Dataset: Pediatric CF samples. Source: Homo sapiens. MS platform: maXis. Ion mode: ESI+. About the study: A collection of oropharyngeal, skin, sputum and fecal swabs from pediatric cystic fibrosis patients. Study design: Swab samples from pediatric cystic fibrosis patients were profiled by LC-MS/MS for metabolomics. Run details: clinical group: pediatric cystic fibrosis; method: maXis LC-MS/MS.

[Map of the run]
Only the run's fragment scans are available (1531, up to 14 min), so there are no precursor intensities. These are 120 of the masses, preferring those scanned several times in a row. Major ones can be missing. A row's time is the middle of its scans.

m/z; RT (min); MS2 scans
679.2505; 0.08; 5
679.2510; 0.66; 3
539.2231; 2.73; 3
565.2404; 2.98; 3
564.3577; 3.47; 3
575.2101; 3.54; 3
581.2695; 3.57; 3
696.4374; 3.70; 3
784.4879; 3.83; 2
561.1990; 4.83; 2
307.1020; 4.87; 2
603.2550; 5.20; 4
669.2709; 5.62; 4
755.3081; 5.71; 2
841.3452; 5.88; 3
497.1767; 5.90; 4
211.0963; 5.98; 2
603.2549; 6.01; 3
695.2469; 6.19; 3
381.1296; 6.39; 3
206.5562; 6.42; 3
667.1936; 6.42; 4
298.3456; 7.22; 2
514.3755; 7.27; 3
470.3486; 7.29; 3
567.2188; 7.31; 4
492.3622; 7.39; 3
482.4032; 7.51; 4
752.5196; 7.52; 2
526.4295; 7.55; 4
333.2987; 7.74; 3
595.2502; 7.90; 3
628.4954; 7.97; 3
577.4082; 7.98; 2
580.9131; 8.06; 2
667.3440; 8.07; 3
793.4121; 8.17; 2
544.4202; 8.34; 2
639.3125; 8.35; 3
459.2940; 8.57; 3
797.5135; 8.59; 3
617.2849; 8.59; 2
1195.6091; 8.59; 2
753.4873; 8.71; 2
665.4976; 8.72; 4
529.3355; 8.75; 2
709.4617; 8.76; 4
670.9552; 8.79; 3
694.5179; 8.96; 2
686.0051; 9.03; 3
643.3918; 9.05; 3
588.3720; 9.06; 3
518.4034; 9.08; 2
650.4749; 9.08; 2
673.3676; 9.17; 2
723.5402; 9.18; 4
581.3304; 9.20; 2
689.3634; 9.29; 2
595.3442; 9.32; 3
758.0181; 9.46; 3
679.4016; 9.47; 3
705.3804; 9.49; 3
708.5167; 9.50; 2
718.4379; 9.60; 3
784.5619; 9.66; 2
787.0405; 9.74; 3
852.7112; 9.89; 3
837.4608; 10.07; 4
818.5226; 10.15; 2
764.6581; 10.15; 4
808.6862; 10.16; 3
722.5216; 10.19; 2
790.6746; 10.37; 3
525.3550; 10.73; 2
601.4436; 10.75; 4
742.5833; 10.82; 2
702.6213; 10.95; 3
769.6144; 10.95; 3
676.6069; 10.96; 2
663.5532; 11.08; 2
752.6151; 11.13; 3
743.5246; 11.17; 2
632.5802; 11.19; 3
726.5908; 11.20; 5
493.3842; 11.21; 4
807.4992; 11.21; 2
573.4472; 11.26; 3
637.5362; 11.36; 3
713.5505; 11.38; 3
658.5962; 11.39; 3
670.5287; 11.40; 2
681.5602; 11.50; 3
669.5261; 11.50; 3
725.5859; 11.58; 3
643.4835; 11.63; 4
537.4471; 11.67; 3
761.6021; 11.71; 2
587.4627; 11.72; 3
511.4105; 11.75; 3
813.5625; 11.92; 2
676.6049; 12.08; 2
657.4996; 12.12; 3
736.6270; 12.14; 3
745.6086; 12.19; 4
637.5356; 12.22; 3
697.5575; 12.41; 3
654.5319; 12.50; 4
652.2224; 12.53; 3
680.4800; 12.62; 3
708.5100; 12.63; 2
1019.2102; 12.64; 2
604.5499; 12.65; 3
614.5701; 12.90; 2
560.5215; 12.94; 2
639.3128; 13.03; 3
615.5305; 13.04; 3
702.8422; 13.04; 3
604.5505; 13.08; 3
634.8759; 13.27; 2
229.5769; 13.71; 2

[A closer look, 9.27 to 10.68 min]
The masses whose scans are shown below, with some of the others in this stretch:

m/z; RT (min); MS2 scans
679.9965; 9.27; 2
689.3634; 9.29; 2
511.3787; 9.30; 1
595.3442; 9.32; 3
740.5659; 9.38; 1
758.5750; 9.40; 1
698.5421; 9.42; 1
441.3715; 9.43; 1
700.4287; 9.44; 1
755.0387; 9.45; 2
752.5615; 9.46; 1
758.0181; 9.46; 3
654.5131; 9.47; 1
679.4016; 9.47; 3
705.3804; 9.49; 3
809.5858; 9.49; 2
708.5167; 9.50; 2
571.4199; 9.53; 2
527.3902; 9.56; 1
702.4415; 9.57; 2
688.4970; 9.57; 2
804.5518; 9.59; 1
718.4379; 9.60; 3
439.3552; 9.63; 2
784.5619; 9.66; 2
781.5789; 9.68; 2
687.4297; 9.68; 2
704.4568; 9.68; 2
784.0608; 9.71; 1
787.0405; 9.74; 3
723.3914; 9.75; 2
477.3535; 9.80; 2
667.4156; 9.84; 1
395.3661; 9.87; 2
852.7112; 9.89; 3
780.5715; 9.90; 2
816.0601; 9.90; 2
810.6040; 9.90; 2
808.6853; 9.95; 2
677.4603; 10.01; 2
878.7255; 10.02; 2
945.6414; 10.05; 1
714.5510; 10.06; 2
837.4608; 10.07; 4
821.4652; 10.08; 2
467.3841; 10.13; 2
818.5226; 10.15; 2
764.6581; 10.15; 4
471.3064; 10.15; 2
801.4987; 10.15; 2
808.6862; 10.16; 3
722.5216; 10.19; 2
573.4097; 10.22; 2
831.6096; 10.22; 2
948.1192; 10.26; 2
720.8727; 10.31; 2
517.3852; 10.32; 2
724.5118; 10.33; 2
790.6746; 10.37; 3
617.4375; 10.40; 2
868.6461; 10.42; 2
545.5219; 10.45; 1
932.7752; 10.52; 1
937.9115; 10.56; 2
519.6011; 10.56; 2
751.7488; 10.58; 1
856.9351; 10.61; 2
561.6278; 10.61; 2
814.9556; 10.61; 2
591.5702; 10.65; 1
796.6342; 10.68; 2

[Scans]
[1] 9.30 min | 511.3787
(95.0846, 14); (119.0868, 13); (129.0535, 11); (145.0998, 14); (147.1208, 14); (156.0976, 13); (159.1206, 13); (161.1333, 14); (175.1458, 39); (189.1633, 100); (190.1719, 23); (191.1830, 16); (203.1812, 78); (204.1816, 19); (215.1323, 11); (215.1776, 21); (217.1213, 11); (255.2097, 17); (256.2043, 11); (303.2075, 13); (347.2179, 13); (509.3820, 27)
Tentative composition C33H51O4+. This scan alone may not settle the call.

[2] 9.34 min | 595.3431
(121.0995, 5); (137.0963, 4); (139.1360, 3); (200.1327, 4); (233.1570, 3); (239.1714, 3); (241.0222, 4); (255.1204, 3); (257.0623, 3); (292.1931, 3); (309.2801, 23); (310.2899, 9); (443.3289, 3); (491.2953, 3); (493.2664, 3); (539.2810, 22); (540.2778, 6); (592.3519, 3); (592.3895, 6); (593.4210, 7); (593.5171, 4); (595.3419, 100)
Neutral losses: C4H8 to 539.2810. Small ions: 137.0963 C9H13O+.

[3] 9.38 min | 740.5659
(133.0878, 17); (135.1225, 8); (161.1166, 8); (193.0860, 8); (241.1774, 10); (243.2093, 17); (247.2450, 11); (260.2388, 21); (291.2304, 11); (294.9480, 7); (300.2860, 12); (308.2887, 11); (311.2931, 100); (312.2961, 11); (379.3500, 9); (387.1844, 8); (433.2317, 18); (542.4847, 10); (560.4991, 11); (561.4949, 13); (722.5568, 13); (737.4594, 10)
Assigned product ions: 722.5568 C42H76NO8+, 311.2931 C20H39O2+, 291.2304 C19H31O2+, 243.2093 C18H27+. Tentative composition C42H78NO9+.

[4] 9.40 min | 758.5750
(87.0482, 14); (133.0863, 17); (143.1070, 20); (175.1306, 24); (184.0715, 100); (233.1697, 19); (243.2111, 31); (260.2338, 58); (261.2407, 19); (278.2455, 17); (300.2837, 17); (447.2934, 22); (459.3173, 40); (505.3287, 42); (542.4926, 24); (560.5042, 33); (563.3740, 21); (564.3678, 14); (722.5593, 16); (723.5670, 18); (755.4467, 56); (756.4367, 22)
Small ions: 143.1070 C8H15O2+, 133.0863 C6H13O3+.

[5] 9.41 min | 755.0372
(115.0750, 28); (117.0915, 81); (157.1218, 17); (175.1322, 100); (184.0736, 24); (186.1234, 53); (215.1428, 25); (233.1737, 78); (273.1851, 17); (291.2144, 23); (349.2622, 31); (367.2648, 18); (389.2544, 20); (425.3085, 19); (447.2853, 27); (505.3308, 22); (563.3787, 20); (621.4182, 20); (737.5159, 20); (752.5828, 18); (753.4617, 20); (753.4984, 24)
Small ions: 157.1218 C9H17O2+, 117.0915 C6H13O2+, 115.0750 C6H11O2+.

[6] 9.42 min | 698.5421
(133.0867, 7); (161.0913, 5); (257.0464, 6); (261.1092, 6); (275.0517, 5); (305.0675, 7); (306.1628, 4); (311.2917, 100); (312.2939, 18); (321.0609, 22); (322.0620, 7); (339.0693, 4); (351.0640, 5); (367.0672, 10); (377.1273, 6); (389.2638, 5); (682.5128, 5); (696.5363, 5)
Tentative composition C36H76NO11+. This scan alone may not settle the call.

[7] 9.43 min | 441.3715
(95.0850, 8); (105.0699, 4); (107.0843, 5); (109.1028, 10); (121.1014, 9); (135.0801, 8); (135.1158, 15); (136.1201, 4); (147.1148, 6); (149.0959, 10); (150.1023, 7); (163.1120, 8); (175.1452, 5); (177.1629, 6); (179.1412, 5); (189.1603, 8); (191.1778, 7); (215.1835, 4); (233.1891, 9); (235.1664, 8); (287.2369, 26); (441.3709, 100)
Assigned product ions: 287.2369 C20H31O+, 135.1158 C10H15+. Ion formula C30H49O2+; adduct and structure open. Class: Prenol lipids.
Structure candidates for C30H48O2 [M+H]+, most likely first: 13% 11-oxo-alpha-amyrin, CC1CCC2(C)CCC3(C)C(=CC(=O)C4C5(C)CCC(O)C(C)(C)C5CCC43C)C2C1C; 87% not listed

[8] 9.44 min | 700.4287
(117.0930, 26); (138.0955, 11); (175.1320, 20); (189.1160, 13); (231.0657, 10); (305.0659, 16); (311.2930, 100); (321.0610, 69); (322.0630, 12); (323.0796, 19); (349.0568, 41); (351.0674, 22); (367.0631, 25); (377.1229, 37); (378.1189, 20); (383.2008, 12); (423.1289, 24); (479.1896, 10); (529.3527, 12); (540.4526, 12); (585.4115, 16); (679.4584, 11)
Tentative composition C36H62NO12+. This scan alone may not settle the call.

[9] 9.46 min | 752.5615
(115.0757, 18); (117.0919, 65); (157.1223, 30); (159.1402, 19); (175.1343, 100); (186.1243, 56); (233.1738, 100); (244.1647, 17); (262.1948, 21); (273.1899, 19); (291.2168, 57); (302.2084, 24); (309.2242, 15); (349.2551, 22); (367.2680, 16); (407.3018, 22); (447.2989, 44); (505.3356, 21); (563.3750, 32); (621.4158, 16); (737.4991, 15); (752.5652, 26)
Small ions: 157.1223 C9H17O2+, 115.0757 C6H11O2+.

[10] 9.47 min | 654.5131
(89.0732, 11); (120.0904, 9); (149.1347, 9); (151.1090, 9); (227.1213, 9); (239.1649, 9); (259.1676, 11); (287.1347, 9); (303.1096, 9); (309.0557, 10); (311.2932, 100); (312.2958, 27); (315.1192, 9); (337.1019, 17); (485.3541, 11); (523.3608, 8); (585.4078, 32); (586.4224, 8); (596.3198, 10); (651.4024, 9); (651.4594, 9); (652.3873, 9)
Assigned product ions: 311.2932 C20H39O2+, 259.1676 C17H23O2+. Tentative composition C34H72NO10+.
Structure candidates for C34H68O10 [M+NH4]+, most likely first: 38% CCCCCCCCCCCCCCCCCC(=O)OCCOCCOCCOCCOCCOCCOCCOCCO; 62% not listed

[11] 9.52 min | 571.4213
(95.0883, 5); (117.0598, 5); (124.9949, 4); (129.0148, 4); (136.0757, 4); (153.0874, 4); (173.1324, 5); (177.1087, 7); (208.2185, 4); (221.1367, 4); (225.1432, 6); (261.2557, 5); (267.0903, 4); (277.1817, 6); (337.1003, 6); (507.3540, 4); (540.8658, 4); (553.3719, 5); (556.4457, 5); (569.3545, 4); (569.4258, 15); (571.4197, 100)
Small ions: 173.1324 C13H17+, 136.0757 C8H10NO+.

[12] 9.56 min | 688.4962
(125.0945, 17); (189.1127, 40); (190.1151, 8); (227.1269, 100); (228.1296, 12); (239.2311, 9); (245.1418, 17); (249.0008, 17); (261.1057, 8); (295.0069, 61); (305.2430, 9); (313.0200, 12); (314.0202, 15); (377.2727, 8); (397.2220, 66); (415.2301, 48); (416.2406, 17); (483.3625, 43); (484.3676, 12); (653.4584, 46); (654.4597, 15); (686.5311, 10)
Ion formula C37H70NO10+; adduct and structure open. This scan alone may not settle the call.

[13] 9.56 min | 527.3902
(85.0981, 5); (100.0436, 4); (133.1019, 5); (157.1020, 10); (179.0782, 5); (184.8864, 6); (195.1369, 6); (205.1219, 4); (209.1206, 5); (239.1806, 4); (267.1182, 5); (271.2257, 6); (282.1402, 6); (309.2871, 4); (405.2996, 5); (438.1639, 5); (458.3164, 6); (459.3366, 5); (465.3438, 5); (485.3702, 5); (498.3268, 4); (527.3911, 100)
Ion formula C28H56NaO7+; adduct and structure open. Another ion of the same compound would help confirm this.

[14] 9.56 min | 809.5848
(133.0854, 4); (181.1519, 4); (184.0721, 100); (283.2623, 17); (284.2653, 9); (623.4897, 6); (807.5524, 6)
A weak lead: PC 38:5, C46H82NO8P, [M+H]+. What was isolated is the M+1 isotope of that ion.

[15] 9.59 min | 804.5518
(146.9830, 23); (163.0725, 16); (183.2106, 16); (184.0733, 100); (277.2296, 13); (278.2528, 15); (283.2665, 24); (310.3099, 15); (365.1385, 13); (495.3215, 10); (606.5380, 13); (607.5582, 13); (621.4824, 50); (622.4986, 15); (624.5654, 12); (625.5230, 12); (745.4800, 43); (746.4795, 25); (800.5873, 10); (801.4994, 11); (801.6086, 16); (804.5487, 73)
Assigned product ions: 621.4824 C34H70O7P+, 184.0733 C5H15NO4P+. A weak lead: PC 38:7, C46H78NO8P, [M+H]+.

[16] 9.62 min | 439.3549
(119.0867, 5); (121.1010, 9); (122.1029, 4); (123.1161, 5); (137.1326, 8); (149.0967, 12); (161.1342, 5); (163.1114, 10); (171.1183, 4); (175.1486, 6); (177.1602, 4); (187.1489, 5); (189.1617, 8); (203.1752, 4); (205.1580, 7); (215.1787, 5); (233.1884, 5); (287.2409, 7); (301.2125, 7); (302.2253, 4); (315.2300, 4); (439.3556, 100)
Peaks explained: 163.1114 C11H15O+, 137.1326 C10H17+, 121.1010 C9H13+. Ion formula C30H47O2+; adduct and structure open.

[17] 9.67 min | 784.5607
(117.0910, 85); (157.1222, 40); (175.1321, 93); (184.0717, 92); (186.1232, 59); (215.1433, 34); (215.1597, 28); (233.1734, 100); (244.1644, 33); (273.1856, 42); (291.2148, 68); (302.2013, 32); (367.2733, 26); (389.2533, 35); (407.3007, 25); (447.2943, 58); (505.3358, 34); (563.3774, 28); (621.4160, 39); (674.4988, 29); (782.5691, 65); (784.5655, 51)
Small ions: 157.1222 C9H17O2+, 117.0910 C6H13O2+.

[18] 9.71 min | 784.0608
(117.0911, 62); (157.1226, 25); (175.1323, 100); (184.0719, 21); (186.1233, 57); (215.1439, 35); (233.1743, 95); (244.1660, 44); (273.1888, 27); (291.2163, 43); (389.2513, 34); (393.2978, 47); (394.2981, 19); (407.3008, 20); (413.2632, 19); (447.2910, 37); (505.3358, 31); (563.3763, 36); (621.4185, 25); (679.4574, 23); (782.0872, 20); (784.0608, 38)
Small ions: 157.1226 C9H17O2+, 117.0911 C6H13O2+.

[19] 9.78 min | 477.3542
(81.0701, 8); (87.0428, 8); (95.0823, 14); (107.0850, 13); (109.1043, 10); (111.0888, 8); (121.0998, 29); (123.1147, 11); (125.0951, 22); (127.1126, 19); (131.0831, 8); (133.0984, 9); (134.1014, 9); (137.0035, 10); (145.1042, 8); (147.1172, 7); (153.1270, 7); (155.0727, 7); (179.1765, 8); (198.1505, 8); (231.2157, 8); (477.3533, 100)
Tentative composition C29H49O5+. This scan alone may not settle the call.

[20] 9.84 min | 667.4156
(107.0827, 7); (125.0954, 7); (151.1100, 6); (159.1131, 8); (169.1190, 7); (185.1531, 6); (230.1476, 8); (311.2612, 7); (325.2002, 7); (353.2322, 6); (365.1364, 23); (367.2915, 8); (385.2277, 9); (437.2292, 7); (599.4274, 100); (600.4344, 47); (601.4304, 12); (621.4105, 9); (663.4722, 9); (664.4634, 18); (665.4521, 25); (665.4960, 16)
Assigned product ions: 621.4105 C37H58NaO6+, 437.2292 C25H34NaO5+. Tentative composition C38H60NaO8+.

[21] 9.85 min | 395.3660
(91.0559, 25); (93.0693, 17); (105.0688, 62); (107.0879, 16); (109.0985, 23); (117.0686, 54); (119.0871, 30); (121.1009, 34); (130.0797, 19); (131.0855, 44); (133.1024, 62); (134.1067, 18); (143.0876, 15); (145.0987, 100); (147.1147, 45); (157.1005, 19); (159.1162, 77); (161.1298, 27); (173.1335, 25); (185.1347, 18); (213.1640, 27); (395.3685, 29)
Tentative composition C29H47+. This scan alone may not settle the call.

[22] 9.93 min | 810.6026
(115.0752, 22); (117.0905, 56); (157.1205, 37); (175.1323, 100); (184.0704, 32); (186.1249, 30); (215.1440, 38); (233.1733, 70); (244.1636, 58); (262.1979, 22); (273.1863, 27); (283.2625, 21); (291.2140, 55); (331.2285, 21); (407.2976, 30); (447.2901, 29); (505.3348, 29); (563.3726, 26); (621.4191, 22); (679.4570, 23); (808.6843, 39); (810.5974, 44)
A weak lead: PC 38:4, C46H84NO8P, [M+H]+. This scan alone may not settle the call.

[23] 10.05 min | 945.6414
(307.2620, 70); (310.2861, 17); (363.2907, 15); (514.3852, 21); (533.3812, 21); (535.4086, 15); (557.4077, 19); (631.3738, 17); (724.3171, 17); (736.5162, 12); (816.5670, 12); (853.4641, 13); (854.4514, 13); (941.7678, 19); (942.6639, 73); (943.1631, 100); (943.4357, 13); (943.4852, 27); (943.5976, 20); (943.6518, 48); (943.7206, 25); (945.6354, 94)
Peaks explained: 535.4086 C29H60O6P+, 533.3812 C32H53O6+, 307.2620 C20H35O2+. Tentative composition C51H94O13P+.

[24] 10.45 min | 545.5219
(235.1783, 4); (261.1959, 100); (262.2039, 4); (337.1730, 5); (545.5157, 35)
Ranked ion formulas (unconfirmed): C32H69N2O4+ 0.12.

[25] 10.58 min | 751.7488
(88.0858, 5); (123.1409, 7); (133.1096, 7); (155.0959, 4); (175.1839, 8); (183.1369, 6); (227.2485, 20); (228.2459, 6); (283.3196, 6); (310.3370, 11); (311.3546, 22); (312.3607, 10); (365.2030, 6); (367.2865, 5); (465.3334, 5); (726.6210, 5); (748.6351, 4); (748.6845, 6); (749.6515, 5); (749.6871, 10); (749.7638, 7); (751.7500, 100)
Unassigned.

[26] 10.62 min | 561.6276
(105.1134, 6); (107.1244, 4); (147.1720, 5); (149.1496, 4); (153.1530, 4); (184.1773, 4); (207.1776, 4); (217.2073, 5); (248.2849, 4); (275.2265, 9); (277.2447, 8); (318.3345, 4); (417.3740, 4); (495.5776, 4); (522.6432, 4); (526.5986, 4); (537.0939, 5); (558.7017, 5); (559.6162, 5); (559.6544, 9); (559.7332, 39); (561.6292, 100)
Small ions: 105.1134 C3H13N4+.

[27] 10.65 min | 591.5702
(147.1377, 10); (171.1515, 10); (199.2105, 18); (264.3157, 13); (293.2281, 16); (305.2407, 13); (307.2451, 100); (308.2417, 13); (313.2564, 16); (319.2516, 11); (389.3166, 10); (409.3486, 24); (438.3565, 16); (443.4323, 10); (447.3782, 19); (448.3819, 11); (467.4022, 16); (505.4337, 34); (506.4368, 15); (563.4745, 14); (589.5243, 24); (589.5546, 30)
Small ions: 147.1377 C8H19O2+.

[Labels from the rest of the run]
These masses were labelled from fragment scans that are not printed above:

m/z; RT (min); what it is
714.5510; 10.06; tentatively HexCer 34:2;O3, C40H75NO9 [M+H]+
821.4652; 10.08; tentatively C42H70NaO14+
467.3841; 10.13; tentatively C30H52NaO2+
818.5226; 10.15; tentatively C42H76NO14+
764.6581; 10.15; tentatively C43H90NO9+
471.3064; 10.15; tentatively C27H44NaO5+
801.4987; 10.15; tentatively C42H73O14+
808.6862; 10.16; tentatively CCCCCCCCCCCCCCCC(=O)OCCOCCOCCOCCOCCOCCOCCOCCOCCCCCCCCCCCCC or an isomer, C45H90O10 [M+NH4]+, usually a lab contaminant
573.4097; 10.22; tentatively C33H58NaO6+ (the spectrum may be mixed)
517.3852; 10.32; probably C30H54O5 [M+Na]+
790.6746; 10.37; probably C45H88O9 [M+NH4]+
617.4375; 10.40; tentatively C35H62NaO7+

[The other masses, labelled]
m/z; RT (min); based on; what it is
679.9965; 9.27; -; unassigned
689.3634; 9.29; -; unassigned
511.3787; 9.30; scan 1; tentatively C33H51O4+
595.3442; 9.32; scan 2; unassigned
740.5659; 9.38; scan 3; tentatively C42H78NO9+
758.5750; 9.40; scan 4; unassigned
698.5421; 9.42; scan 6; tentatively C36H76NO11+
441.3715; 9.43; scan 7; C30H49O2+
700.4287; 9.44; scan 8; tentatively C36H62NO12+
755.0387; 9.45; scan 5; unassigned
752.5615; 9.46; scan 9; unassigned
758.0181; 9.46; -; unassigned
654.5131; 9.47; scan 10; tentatively C34H72NO10+
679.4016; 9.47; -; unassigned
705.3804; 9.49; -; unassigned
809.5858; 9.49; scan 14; perhaps an isotope peak of C46H83NO8P+
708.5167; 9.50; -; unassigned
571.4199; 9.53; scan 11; unassigned
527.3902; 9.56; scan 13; probably C28H56NaO7+
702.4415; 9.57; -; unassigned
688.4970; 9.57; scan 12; probably C37H70NO10+
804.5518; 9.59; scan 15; tentatively PC 38:7, C46H78NO8P [M+H]+
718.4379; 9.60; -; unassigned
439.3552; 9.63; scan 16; probably C30H47O2+
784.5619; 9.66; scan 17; unassigned
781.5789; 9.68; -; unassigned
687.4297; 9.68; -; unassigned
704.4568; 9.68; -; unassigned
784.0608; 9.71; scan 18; unassigned
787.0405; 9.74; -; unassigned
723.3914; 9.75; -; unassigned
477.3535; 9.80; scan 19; tentatively C29H49O5+
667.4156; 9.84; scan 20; tentatively C38H60NaO8+
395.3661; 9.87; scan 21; tentatively C29H47+
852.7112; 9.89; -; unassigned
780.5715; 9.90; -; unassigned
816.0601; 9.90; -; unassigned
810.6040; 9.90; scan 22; tentatively PC 38:4, C46H84NO8P [M+H]+
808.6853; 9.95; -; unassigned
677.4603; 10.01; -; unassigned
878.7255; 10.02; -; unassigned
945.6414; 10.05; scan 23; tentatively C51H94O13P+
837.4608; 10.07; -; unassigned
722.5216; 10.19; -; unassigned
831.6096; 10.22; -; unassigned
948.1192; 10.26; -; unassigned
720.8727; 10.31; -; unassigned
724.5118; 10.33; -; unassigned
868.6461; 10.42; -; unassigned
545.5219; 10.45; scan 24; unassigned
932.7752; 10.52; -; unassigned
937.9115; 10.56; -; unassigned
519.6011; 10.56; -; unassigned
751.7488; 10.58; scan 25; unassigned
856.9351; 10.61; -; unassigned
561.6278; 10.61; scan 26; unassigned
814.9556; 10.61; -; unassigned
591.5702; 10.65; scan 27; unassigned
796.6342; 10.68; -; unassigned